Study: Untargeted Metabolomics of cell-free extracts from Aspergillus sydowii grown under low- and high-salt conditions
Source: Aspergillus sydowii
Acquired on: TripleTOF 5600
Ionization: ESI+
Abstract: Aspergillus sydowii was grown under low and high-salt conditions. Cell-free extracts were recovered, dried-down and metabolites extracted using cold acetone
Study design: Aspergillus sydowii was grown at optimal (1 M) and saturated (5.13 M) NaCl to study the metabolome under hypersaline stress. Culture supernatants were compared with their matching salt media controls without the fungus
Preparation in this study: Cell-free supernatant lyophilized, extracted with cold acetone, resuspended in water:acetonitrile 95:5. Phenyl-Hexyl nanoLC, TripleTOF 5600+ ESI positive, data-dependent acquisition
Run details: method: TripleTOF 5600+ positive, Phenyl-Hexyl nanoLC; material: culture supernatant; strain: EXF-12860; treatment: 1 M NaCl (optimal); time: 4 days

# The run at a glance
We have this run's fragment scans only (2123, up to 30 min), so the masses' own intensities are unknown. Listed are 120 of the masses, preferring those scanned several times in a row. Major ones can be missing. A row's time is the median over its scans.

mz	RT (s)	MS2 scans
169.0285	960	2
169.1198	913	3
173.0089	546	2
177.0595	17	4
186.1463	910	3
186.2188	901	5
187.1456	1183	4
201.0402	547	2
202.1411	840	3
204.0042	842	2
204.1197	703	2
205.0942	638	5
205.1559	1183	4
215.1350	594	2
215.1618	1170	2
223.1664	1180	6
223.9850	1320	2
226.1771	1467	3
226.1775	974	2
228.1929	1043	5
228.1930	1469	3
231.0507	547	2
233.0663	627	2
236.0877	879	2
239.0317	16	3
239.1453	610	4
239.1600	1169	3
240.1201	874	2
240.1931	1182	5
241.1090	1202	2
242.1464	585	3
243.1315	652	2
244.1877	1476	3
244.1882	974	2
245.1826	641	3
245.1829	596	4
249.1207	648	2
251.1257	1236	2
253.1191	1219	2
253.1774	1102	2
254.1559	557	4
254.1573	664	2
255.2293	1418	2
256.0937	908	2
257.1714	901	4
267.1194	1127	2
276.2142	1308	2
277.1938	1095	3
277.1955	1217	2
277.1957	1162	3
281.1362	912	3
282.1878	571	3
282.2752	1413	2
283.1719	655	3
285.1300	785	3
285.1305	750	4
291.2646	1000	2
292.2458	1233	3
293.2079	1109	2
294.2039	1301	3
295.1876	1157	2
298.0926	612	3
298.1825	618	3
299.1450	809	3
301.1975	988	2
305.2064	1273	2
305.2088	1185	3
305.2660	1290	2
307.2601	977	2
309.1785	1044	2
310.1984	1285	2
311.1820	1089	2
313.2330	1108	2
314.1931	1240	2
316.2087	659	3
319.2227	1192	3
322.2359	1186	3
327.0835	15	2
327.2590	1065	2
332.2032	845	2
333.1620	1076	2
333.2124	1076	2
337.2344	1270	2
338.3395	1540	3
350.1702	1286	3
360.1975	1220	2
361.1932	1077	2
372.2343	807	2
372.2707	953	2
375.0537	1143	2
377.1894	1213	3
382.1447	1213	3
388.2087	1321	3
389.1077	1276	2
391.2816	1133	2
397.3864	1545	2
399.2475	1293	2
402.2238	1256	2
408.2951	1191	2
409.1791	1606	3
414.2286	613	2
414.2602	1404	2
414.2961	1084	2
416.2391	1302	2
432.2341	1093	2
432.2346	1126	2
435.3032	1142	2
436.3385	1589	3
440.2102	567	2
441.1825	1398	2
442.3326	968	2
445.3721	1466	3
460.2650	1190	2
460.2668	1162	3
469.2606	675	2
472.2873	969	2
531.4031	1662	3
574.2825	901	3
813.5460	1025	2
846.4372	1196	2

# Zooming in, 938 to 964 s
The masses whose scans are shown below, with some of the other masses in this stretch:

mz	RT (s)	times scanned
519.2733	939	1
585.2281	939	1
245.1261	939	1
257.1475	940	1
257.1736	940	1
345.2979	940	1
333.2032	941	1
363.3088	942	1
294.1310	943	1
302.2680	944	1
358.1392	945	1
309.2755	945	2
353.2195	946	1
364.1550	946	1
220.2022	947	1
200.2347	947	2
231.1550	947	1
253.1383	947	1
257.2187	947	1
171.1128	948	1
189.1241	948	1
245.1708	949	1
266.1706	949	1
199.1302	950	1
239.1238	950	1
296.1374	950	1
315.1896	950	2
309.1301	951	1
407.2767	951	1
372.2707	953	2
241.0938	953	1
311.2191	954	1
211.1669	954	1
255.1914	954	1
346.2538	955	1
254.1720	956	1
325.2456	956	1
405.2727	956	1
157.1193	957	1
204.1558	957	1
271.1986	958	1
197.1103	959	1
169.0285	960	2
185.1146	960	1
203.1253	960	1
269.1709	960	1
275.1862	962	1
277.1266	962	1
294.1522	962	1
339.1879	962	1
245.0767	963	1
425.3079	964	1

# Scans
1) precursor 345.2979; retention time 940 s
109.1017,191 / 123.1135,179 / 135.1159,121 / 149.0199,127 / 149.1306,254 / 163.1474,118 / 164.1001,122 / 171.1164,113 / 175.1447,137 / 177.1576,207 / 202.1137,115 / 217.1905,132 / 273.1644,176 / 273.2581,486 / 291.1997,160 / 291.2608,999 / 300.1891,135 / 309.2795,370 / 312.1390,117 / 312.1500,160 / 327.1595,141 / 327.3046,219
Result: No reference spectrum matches. No formula scored well. Mass differences fit 2 H2O to 309.2795.

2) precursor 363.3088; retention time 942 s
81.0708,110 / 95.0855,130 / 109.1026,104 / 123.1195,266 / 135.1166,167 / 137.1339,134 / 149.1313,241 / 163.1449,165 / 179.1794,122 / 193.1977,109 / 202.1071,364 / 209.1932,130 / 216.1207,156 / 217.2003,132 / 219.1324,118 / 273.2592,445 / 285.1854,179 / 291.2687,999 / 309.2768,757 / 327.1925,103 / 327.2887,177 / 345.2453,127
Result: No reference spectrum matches. Ranked ion formulas (unconfirmed): C20H43O5+ 0.27. Mass differences fit 2 H2O to 327.2887, 3 H2O to 309.2768. Small ions: 137.1339 C10H17+, 109.1026 C8H13+, 81.0708 C6H9+.

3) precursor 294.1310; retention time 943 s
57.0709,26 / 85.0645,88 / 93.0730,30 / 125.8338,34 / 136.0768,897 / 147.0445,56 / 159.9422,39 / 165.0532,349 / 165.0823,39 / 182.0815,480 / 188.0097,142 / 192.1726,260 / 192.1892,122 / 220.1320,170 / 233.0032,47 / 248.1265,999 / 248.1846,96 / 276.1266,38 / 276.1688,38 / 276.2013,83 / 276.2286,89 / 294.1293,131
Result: Ion C15H20NO5+, likely [M+H]+ of C15H19NO5; structure open. Class: Carboxylic acids and derivatives.
Peaks:
- 248.1265: C14H18NO3+ loss of CH2O2
- 220.1320: C13H18NO2+ loss of C2H2O3
- 182.0815: C9H12NO3+ loss of C6H8O2
- 165.0532: C9H9O3+ loss of C6H11NO2
- 147.0445: C9H7O2+ loss of C6H13NO3
- 136.0768: C8H10NO+ loss of C7H10O4
- 85.0645: C5H9O+

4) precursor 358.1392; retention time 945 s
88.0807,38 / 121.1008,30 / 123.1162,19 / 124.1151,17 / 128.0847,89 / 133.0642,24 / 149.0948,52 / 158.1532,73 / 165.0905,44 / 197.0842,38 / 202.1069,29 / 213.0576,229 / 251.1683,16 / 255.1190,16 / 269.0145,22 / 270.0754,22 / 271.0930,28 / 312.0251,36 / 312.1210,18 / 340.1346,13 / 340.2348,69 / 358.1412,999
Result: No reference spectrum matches. Ranked ion formulas (unconfirmed): C18H20N3O5+ 0.26.

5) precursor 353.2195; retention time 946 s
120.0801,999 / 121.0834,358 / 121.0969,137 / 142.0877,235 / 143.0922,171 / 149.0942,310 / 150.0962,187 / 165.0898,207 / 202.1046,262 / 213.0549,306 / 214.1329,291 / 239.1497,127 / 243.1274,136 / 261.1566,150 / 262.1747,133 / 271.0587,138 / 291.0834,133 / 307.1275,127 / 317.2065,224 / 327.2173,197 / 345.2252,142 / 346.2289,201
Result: Tentative composition C22H29N2O2+.

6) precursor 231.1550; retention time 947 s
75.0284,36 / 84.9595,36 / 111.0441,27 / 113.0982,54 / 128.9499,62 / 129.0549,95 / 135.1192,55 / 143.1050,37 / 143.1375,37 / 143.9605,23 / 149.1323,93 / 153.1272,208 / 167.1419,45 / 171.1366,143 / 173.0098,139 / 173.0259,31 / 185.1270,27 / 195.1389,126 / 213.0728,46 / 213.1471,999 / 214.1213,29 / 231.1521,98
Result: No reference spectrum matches. No formula scored well.

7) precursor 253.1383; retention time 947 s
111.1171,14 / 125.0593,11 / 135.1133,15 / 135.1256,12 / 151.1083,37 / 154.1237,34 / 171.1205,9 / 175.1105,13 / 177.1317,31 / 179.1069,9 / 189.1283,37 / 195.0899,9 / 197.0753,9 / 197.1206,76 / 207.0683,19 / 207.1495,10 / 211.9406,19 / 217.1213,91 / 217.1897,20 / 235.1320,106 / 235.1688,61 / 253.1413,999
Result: Tentative composition C12H22NaO4+. This ion alone may not settle the call.

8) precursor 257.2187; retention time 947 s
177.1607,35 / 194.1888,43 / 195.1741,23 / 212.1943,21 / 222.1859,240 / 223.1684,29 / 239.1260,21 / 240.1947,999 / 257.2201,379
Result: Composition C14H29N2O2+; not identified further. Class: Fatty Acyls.
Peaks:
- 257.2201: C14H29N2O2+ precursor
- 240.1947: C14H26NO2+ loss of NH3
- 222.1859: C14H24NO+ loss of H2O + NH3
- 194.1888: C13H24N+ loss of CH5NO2
Structure candidates for C14H28N2O2 [M+H]+, most likely first:
- 24% tetradecanediamide, NC(=O)CCCCCCCCCCCCC(N)=O
- 76% other

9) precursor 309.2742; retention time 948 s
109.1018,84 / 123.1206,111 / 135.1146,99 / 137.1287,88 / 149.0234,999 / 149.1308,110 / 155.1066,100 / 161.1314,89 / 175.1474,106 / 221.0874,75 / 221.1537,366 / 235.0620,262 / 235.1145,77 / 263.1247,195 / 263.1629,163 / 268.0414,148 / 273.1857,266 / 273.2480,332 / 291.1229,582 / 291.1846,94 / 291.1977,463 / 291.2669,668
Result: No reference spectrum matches. No formula scored well. Mass differences fit H2O to 291.2669. Small ions: 109.1018 C8H13+.

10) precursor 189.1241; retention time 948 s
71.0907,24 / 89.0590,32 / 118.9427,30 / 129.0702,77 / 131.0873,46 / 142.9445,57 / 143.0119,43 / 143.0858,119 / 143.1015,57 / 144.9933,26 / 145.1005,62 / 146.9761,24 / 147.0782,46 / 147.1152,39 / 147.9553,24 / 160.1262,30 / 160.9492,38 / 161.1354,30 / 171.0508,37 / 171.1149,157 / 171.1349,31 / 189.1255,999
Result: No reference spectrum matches. No formula scored well. Mass differences fit H2O to 171.1149, C2H2O to 147.1152, C3H6 to 147.0782. Small ions: 89.0590 C4H9O2+.

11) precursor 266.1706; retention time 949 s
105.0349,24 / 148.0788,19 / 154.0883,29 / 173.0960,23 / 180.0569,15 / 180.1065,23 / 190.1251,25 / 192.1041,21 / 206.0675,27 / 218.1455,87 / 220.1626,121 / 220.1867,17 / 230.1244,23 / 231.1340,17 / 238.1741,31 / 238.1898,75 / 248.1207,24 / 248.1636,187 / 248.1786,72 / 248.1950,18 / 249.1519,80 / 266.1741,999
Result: Tentative composition C13H25NNaO3+. This ion alone may not settle the call.

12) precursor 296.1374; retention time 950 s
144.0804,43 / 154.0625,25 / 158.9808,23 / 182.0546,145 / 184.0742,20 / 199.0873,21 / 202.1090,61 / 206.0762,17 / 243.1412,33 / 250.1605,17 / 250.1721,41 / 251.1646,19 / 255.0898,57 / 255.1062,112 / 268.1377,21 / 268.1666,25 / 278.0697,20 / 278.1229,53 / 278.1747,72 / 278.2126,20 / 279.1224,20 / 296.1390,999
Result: Tentative composition C17H18N3O2+. A better scan would help confirm this.

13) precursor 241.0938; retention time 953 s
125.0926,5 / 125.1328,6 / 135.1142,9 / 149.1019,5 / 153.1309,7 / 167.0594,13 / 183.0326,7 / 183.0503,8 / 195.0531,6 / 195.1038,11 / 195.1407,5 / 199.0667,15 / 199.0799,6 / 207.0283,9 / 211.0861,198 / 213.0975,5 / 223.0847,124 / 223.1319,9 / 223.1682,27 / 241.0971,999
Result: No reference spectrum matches. Ranked ion formulas (unconfirmed): C7H18N2O5P+ 0.62. Top candidate: [M+H]+ of C7H17N2O5P. Assuming C7H18N2O5P+: peaks explained: 223.0847 C7H16N2O4P+, 211.0861 C6H16N2O4P+, 167.0594 C4H12N2O3P+, 135.1142 C5H15N2O2+. Mass differences fit H2O to 223.0847.

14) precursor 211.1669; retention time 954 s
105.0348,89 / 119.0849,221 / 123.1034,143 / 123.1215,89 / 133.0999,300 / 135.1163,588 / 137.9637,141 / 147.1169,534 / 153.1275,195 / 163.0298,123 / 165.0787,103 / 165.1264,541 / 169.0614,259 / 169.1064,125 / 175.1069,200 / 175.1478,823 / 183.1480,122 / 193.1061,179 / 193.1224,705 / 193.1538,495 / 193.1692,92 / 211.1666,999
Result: Composition C13H23O2+; not identified further. A better scan would help confirm this.

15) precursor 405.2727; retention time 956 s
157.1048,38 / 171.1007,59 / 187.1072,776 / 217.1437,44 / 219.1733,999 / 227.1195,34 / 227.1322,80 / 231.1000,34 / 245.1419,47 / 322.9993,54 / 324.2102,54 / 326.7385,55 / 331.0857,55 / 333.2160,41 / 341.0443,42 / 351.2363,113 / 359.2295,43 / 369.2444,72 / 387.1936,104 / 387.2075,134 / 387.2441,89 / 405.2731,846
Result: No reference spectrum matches. Ranked ion formulas (unconfirmed): C23H37N2O4+ 0.10.

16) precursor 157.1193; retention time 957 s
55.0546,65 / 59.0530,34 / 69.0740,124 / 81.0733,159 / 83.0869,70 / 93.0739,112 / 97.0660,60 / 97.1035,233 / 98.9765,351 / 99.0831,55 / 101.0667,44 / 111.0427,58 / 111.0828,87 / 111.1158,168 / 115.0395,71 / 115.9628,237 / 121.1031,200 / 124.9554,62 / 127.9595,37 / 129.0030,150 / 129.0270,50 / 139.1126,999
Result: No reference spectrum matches. No formula scored well. Small ions: 111.1158 C8H15+.

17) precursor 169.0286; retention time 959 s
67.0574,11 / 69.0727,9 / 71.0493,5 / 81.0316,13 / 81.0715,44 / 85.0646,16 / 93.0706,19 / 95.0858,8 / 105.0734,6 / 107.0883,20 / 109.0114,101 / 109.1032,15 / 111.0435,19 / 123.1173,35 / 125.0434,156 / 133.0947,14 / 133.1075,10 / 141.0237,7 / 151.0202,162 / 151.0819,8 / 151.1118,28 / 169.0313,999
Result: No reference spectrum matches. No formula scored well.

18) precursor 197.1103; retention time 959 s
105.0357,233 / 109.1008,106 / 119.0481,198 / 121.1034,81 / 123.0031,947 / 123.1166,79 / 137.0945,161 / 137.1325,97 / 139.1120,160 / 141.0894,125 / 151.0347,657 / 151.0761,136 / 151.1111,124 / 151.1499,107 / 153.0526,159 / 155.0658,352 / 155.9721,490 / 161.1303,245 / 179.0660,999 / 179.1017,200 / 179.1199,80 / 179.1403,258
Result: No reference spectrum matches. No formula scored well. Mass differences fit H2O to 179.1017.

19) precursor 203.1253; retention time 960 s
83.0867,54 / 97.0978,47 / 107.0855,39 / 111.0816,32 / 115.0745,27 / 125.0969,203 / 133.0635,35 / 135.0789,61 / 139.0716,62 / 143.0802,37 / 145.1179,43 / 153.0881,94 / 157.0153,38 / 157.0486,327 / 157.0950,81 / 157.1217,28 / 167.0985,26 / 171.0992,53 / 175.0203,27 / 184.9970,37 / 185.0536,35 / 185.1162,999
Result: Ion C10H19O4+, likely [M+H]+ of C10H18O4; structure open.
Peaks:
- 185.1162: C10H17O3+ loss of H2O
- 135.0789: C9H11O+
- 125.0969: C8H13O+ loss of C2H6O3
- 83.0867: C6H11+ loss of C4H8O4
Structure candidates for C10H18O4 [M+H]+, most likely first:
- 34% COC(=O)CCCCCCCC(=O)O
- 6% Sebacic acid, O=C(O)CCCCCCCCC(=O)O
- 60% other

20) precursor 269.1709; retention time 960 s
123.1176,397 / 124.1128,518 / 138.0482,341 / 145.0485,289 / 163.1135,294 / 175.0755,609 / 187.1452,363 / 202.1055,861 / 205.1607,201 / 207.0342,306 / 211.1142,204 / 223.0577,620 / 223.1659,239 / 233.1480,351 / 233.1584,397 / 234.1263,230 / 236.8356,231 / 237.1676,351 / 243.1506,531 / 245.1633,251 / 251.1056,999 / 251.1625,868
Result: Tentative composition C15H25O4+. A better scan would help confirm this.

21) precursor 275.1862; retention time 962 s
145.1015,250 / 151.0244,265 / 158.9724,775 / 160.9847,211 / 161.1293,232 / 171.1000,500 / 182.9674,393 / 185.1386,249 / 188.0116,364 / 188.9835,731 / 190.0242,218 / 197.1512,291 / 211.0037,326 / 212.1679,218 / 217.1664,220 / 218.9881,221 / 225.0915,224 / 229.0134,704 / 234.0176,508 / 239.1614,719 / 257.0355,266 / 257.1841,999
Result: Tentative composition C14H27O5+. This ion alone may not settle the call.

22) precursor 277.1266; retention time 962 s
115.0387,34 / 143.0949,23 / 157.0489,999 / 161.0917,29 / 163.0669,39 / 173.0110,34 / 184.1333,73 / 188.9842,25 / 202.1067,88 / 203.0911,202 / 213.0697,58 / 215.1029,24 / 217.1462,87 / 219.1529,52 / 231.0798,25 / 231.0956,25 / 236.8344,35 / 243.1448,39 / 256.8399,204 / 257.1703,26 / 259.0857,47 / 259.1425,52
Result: Composition C12H21O7+; not identified further. This ion alone may not settle the call.
Peaks:
- 203.0911: C9H15O5+ loss of C3H6O2
- 157.0489: C7H9O4+ loss of C5H12O3

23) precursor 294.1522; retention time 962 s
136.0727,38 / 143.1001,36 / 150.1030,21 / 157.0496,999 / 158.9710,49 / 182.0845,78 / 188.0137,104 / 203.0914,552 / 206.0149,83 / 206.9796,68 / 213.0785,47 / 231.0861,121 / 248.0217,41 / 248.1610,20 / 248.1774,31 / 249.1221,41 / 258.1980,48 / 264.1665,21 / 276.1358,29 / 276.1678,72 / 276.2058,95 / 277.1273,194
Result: Tentatively Triethyl citrate, CCOC(=O)CC(O)(CC(=O)OCC)C(=O)OCC (C12H20O7, [M+NH4]+). Class: Carboxylic acids and derivatives.
Peaks:
- 277.1273: C12H21O7+ loss of NH3
- 231.0861: C10H15O6+
- 213.0785: C10H13O5+
- 203.0914: C9H15O5+ loss of C3H9NO2
- 157.0496: C7H9O4+
Structure candidates for C12H20O7 [M+NH4]+, most likely first:
- 65% Triethyl citrate, CCOC(=O)CC(O)(CC(=O)OCC)C(=O)OCC
- 5% 2,5-diethoxy-3-ethoxycarbonyl-5-oxopentanoic acid, CCOC(=O)CC(C(=O)OCC)C(OCC)C(=O)O
- 3% diethyl 2-(2-ethoxy-2-oxoethoxy)butanedioate, CCOC(=O)COC(CC(=O)OCC)C(=O)OCC
- 3% diethyl 2-(1-ethoxy-1-oxopropan-2-yl)oxypropanedioate, CCOC(=O)C(C)OC(C(=O)OCC)C(=O)OCC
- 3% diethyl 3-hydroxy-3-(2-methoxyacetyl)pentanedioate, CCOC(=O)CC(O)(CC(=O)OCC)C(=O)COC
- 21% other

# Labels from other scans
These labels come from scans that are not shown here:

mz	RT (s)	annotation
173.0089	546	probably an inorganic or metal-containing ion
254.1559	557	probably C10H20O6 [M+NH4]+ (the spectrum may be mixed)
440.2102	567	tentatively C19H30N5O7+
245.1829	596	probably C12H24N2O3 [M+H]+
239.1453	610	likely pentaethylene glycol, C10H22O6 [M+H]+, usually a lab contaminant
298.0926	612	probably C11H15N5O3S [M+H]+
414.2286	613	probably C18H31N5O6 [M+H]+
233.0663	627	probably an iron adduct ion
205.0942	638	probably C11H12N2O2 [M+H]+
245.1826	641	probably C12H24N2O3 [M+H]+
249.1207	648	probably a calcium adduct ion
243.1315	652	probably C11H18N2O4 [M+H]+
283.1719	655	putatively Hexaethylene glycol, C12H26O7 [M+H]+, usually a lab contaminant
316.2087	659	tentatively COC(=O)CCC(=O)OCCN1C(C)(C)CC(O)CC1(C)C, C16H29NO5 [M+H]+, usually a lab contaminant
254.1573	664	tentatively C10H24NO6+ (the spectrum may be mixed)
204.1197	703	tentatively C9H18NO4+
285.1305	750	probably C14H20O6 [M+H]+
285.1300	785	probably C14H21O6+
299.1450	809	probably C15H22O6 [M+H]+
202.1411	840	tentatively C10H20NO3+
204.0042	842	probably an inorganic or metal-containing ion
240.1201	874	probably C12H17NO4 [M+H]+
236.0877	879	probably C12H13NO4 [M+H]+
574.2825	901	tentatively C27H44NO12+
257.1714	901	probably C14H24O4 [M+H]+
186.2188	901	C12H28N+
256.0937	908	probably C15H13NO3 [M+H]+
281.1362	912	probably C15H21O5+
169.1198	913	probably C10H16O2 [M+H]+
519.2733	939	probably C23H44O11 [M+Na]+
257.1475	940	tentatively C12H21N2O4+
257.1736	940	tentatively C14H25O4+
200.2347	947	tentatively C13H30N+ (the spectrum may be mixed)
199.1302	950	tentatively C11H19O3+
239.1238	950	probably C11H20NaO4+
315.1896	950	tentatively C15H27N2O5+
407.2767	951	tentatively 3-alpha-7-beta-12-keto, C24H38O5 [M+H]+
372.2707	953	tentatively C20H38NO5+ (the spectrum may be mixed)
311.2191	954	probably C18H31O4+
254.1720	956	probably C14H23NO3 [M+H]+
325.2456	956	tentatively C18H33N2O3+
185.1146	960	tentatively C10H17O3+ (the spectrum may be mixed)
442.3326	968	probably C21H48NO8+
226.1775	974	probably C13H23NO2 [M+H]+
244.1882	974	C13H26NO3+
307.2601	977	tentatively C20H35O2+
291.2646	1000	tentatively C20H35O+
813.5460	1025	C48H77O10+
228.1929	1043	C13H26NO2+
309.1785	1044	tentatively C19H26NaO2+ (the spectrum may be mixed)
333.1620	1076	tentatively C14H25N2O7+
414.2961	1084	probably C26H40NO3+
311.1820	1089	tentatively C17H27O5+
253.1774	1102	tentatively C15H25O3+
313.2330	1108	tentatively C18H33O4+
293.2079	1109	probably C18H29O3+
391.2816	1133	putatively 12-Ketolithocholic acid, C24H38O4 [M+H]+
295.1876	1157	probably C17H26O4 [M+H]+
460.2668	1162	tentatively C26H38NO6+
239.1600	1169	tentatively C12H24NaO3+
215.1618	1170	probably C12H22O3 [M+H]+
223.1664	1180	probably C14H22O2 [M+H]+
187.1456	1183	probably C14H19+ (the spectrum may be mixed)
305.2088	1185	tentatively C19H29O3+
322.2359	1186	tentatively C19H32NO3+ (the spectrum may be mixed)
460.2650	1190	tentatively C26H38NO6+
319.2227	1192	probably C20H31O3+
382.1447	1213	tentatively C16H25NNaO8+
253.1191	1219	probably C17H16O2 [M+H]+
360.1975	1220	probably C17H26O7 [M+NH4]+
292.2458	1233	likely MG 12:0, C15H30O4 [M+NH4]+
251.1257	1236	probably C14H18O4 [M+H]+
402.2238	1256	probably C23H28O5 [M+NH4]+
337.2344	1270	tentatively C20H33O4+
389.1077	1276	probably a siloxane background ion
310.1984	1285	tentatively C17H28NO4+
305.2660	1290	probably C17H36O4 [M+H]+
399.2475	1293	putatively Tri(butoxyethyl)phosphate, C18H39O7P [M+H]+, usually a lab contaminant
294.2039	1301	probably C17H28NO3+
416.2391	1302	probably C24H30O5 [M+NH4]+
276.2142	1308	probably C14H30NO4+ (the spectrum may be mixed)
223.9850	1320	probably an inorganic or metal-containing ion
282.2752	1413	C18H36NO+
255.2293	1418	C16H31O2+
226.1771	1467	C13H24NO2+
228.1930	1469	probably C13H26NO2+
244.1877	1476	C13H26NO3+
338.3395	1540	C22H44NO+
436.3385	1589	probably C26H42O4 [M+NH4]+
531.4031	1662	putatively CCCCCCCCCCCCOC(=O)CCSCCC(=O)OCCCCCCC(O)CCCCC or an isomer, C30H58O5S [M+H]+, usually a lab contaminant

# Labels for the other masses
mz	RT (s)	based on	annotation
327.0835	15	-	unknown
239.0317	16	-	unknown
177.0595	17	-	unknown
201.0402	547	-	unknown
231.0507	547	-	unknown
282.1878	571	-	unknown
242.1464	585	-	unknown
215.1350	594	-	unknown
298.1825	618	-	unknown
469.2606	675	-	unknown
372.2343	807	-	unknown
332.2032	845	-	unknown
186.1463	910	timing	probably [M+NH4]+ of the molecule that gives 169.1198 (C10H16O2)
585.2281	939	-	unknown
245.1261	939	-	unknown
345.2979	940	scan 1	unknown
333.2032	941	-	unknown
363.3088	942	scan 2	unknown
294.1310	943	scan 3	probably C15H19NO5 [M+H]+
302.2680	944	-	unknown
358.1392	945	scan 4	unknown
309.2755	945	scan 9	unknown
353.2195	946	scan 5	tentatively C22H29N2O2+
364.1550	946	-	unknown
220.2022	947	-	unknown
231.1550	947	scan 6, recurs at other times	unknown (perhaps background, or a peak's tail)
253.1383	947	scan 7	tentatively C12H22NaO4+
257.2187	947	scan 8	C14H29N2O2+
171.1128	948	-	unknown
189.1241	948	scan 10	unknown
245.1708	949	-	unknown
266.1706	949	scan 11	tentatively C13H25NNaO3+
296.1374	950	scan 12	tentatively C17H18N3O2+
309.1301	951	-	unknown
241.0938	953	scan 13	unknown
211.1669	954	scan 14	probably C13H23O2+
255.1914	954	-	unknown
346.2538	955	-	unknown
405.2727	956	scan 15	unknown
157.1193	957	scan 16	unknown
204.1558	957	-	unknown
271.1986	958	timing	probably [M+NH4]+ of the molecule that gives 254.1720 (C14H23NO3)
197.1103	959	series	probably an ethoxylated polymer, in a series 44.026 Da apart in neutral mass
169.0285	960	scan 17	unknown
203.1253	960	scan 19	probably C10H18O4 [M+H]+
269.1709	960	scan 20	tentatively C15H25O4+
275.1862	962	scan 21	tentatively C14H27O5+
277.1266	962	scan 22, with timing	probably [M+H]+ of the molecule that gives 294.1522 (tentatively Triethyl citrate), usually a lab contaminant
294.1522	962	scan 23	tentatively Triethyl citrate, C12H20O7 [M+NH4]+, usually a lab contaminant
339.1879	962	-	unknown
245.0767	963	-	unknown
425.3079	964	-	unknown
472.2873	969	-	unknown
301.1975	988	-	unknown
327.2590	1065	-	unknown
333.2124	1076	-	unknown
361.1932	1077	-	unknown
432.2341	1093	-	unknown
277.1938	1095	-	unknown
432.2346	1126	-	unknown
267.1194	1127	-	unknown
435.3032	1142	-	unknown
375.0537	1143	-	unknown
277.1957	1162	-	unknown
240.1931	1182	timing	probably [M+NH4]+ of the molecule that gives 223.1664 (C14H22O2)
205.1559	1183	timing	probably [M+H-H2O]+ of the molecule that gives 223.1664 (C14H22O2)
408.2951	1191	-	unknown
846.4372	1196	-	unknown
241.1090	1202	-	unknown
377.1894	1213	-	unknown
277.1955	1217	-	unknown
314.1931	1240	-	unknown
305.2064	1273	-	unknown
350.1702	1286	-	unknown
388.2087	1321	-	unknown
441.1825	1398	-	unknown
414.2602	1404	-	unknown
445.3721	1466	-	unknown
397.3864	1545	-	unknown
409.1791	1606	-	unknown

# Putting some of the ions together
- At 913 s, 2 masses probably come from one molecule, C10H16O2: 169.1198 [M+H]+ and 186.1463 [M+NH4]+.
- At 956 s, 2 masses probably come from one molecule, C14H23NO3: 254.1720 [M+H]+ and 271.1986 [M+NH4]+.
- At 962 s, 2 masses probably come from one molecule, tentatively Triethyl citrate (C12H20O7), usually a lab contaminant: 294.1522 [M+NH4]+ and 277.1266 [M+H]+.
- At 1180 s, 3 masses probably come from one molecule, C14H22O2: 223.1664 [M+H]+, 240.1931 [M+NH4]+ and 205.1559 [M+H-H2O]+.